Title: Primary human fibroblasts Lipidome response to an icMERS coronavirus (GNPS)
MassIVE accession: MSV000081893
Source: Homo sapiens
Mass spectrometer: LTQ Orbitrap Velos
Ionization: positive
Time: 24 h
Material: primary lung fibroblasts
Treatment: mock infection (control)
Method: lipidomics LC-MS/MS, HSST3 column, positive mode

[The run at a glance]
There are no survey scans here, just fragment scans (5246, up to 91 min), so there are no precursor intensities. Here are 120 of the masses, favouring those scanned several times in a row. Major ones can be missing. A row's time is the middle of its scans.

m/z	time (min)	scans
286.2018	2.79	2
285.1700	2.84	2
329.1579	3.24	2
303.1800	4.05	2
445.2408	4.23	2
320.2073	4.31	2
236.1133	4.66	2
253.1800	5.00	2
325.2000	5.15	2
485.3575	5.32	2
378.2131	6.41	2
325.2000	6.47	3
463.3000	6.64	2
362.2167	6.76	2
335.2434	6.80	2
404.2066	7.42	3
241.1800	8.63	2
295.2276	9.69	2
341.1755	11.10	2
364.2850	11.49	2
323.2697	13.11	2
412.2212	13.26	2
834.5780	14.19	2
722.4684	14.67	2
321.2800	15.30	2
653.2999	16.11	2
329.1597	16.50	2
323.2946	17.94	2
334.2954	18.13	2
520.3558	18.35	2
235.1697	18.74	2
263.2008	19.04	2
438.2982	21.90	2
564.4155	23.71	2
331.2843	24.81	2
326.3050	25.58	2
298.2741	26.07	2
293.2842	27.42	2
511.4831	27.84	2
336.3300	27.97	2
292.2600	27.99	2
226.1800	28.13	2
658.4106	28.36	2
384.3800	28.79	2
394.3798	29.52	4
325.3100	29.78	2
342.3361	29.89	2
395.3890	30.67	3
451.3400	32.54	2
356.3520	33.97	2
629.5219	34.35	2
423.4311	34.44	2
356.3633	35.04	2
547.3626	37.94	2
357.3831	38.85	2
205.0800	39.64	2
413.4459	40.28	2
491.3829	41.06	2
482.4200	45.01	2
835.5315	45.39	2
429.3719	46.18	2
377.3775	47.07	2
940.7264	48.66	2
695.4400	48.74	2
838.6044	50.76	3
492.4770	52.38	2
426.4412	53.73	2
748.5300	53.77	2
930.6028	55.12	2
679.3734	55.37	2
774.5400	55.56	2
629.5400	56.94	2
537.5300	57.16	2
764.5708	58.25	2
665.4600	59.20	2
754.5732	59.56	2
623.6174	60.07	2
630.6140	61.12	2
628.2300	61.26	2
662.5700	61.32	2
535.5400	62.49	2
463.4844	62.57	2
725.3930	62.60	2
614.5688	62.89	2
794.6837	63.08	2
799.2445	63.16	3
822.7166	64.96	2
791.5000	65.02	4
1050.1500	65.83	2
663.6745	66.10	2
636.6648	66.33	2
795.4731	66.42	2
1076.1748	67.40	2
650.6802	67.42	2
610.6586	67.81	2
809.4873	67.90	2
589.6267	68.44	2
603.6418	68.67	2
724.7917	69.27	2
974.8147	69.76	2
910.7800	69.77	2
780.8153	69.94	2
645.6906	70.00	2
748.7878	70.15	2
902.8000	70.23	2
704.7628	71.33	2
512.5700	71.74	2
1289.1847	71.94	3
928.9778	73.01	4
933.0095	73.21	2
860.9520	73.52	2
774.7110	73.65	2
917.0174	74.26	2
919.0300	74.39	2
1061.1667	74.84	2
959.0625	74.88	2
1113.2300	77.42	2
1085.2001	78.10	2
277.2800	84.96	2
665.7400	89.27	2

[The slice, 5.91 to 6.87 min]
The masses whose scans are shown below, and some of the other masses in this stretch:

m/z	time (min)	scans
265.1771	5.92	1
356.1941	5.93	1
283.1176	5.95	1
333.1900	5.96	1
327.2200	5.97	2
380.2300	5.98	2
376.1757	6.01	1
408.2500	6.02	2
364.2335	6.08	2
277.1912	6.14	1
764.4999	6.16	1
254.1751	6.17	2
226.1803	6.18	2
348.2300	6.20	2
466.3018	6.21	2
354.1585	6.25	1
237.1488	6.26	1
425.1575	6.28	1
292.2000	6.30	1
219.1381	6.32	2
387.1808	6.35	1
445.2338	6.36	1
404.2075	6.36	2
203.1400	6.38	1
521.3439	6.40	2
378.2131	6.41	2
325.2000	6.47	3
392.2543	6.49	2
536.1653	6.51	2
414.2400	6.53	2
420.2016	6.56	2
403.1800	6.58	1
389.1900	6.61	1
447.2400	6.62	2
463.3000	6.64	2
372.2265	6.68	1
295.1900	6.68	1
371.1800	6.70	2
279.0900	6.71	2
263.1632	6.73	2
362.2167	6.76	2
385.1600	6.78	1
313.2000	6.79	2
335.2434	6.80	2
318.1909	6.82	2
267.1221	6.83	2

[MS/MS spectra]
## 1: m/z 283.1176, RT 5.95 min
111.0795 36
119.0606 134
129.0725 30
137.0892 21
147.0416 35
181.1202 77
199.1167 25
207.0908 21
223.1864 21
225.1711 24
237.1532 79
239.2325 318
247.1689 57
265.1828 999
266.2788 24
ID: Tentative composition C14H19O6+. A better scan would help confirm this. Much of the strong signal is not assigned to this ion.

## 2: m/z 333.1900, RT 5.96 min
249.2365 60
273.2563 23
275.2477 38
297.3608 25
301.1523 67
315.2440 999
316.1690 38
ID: Composition C17H25N4O3+; not identified further. A better scan would help confirm this. Much of the strong signal is not assigned to this ion.

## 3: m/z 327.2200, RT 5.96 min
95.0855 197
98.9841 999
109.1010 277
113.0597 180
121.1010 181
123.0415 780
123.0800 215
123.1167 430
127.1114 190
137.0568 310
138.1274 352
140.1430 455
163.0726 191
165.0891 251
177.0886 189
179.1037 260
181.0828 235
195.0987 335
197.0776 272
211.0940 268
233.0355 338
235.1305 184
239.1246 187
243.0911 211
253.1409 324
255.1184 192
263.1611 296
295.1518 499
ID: By mass alone: 140.1430 C9H18N+, 138.1274 C9H16N+, 123.1167 C9H15+, 121.1010 C9H13+, 109.1010 C8H13+, 95.0855 C7H11+. No formula scored well. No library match.

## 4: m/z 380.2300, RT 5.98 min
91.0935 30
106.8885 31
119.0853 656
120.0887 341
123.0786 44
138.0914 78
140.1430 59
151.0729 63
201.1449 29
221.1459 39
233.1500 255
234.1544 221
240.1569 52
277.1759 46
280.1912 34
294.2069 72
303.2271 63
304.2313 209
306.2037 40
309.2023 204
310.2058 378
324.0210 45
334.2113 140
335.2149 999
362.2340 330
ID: By mass alone: 140.1430 C9H18N+, 119.0853 C9H11+. No formula scored well. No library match.

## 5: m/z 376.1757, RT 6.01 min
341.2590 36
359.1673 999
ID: Tentative composition C20H26NO6+. A better scan would help confirm this. Much of the strong signal is not assigned to this ion.

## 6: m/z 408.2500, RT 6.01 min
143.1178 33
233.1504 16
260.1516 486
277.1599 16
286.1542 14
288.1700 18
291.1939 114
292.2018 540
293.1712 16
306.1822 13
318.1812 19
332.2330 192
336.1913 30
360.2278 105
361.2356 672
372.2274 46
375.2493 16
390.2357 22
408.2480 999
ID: Tentative formulas, best first: C21H34N3O5+, score 0.16. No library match.

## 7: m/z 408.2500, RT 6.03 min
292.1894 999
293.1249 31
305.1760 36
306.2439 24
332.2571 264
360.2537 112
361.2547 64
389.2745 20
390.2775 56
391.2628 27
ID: Tentative formulas, best first: C26H34NO3+, score 0.17. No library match.

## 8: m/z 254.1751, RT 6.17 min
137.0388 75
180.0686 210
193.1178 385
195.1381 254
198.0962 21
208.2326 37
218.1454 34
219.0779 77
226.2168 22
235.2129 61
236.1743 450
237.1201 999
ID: Composition C14H24NO3+; not identified further. A better scan would help confirm this. Much of the strong signal is not assigned to this ion.

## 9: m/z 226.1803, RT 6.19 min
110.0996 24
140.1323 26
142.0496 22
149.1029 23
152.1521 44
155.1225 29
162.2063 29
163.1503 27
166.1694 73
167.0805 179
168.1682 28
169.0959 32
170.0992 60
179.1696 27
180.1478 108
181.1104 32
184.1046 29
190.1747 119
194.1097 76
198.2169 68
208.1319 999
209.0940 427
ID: Composition C13H24NO2+; not identified further. A better scan would help confirm this. Much of the strong signal is not assigned to this ion.

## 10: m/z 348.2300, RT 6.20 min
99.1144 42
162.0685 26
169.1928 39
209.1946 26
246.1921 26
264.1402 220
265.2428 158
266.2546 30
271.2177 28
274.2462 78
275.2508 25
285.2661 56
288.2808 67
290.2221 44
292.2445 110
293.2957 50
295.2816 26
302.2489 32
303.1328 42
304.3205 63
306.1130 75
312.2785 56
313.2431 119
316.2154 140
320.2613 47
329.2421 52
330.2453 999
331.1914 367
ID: Tentative composition C19H30N3O3+. A better scan would help confirm this.

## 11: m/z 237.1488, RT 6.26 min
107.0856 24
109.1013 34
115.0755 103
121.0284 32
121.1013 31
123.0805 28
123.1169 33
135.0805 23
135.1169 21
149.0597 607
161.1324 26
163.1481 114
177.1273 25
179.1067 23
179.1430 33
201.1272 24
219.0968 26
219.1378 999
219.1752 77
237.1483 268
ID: Likely formula C14H20O3 ([M+H]+, ion C14H21O3+). Class: Organooxygen compounds.
Peaks: 237.1483 precursor; 219.1378 C14H19O2+; 163.1481 C12H19+; 149.0597 C9H9O2+; 115.0755 C6H11O2+

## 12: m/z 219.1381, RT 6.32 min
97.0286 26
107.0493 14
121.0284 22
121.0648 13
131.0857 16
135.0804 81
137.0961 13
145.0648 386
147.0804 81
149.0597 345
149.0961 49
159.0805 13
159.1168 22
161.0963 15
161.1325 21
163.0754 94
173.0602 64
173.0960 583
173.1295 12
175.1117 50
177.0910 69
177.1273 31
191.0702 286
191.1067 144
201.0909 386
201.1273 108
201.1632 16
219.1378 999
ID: Likely formula C14H18O2 ([M+H]+, ion C14H19O2+).
Peaks: 219.1378 precursor; 201.1273 C14H17O+; 191.1067 C12H15O2+; 177.1273 C12H17O+; 177.0910 C11H13O2+; 175.1117 C12H15O+; 173.0960 C12H13O+; 163.0754 C10H11O2+; 149.0961 C10H13O+; 149.0597 C9H9O2+; 147.0804 C10H11O+; 145.0648 C10H9O+; 135.0804 C9H11O+; 97.0286 C5H5O2+

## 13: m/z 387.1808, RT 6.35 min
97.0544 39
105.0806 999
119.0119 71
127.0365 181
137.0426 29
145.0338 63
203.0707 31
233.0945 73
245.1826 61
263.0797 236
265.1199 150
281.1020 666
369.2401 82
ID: Tentative composition C22H27O6+. A better scan would help confirm this. Much of the strong signal is not assigned to this ion.

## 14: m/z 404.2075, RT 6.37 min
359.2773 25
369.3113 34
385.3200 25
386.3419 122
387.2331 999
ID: Composition C22H30NO6+; not identified further. A better scan would help confirm this. Much of the strong signal is not assigned to this ion.

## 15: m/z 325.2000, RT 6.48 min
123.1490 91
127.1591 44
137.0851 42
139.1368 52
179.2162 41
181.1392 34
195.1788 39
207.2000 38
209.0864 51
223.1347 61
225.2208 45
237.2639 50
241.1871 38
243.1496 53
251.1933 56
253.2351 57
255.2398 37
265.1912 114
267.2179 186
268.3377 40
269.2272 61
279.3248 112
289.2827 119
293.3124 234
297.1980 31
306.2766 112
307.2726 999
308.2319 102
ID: Composition C18H29O5+; not identified further. A better scan would help confirm this. Much of the strong signal is not assigned to this ion.

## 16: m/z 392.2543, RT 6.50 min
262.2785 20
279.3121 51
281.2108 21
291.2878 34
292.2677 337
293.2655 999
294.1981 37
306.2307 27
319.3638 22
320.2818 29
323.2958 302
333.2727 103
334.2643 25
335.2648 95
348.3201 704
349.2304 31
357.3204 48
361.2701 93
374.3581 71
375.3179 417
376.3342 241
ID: Composition C21H34N3O4+; not identified further. A better scan would help confirm this. Much of the strong signal is not assigned to this ion.

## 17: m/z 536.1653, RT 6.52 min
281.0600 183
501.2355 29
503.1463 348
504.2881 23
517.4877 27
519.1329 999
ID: Reads as siloxane background ion. A better scan would help confirm this.

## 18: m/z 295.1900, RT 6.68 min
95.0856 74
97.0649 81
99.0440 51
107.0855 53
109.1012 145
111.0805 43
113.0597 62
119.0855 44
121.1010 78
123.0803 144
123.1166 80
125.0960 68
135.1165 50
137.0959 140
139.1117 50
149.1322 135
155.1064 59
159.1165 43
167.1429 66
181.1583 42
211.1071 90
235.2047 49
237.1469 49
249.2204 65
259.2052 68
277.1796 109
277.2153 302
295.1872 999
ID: Neutral losses: H2O to 277.1796, C6H10O4 to 149.1322. By mass alone: 159.1165 C12H15+, 135.1165 C10H15+, 123.1166 C9H15+, 121.1010 C9H13+, 119.0855 C9H11+, 109.1012 C8H13+, 107.0855 C8H11+, 95.0856 C7H11+. No formula scored well. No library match.

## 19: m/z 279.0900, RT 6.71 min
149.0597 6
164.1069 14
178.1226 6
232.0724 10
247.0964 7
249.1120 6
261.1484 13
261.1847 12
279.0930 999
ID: Probably not a sample metabolite as such: calcium adduct ion, CaC10H22NO3Cl+.

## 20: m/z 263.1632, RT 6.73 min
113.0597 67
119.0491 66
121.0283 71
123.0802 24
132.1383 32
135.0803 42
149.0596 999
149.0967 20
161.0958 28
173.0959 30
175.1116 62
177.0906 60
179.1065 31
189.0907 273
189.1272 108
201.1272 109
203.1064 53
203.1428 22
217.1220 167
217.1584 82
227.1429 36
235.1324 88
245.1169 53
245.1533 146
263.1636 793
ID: Likely formula C16H22O3 ([M+H]+, ion C16H23O3+).
Peaks: 263.1636 precursor; 245.1533 C16H21O2+; 235.1324 C14H19O3+; 217.1584 C15H21O+; 217.1220 C14H17O2+; 203.1064 C13H15O2+; 201.1272 C14H17O+; 189.1272 C13H17O+; 189.0907 C12H13O2+; 177.0906 C11H13O2+; 175.1116 C12H15O+; 149.0596 C9H9O2+; 135.0803 C9H11O+; 121.0283 C7H5O2+; 119.0491 C8H7O+; 113.0597 C6H9O2+

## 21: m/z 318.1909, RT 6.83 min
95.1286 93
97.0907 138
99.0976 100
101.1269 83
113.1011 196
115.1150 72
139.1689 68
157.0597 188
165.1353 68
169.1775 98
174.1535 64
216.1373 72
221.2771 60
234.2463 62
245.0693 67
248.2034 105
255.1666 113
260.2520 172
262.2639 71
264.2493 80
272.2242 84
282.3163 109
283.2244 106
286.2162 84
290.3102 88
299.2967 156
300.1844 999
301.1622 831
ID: Composition C15H28NO6+; not identified further. A better scan would help confirm this.

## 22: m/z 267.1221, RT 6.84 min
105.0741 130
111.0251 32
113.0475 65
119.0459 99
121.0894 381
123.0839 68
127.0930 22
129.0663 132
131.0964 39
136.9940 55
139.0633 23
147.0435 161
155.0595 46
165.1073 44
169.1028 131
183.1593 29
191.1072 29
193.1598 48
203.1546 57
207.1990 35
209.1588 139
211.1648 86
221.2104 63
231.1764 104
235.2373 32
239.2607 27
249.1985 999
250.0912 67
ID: Tentative composition C14H19O5+. A better scan would help confirm this. Much of the strong signal is not assigned to this ion.

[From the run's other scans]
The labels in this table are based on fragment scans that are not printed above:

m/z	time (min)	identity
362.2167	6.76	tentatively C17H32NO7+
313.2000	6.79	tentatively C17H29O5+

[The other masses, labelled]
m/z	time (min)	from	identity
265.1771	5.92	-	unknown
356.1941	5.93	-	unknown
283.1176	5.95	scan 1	tentatively C14H19O6+ (the spectrum may be mixed)
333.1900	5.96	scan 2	probably C17H25N4O3+ (the spectrum may be mixed)
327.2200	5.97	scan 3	unknown
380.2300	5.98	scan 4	unknown
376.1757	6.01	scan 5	tentatively C20H26NO6+ (the spectrum may be mixed)
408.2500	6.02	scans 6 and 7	unknown
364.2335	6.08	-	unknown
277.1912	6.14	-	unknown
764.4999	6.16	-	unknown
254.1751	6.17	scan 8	probably C14H24NO3+ (the spectrum may be mixed)
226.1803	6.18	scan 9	probably C13H24NO2+ (the spectrum may be mixed)
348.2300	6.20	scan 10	tentatively C19H30N3O3+
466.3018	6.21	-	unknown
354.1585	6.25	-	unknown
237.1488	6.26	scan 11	probably C14H20O3 [M+H]+
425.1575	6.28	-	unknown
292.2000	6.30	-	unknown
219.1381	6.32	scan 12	probably C14H18O2 [M+H]+
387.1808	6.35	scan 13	tentatively C22H27O6+ (the spectrum may be mixed)
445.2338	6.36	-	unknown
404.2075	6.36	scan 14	probably C22H30NO6+ (the spectrum may be mixed)
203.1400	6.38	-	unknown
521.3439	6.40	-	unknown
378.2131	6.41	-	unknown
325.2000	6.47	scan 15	probably C18H29O5+ (the spectrum may be mixed)
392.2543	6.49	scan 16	probably C21H34N3O4+ (the spectrum may be mixed)
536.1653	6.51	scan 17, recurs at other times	probably a siloxane background ion (perhaps background, or a peak's tail)
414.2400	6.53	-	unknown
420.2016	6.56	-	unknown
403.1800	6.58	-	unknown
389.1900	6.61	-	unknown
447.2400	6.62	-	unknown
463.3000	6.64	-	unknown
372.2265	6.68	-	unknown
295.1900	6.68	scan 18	unknown
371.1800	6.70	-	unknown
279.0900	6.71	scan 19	probably a calcium adduct ion
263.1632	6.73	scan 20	probably C16H22O3 [M+H]+
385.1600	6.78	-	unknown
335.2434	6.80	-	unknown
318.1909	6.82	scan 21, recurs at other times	probably C15H28NO6+ (perhaps background, or a peak's tail)
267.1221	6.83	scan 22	tentatively C14H19O5+ (the spectrum may be mixed)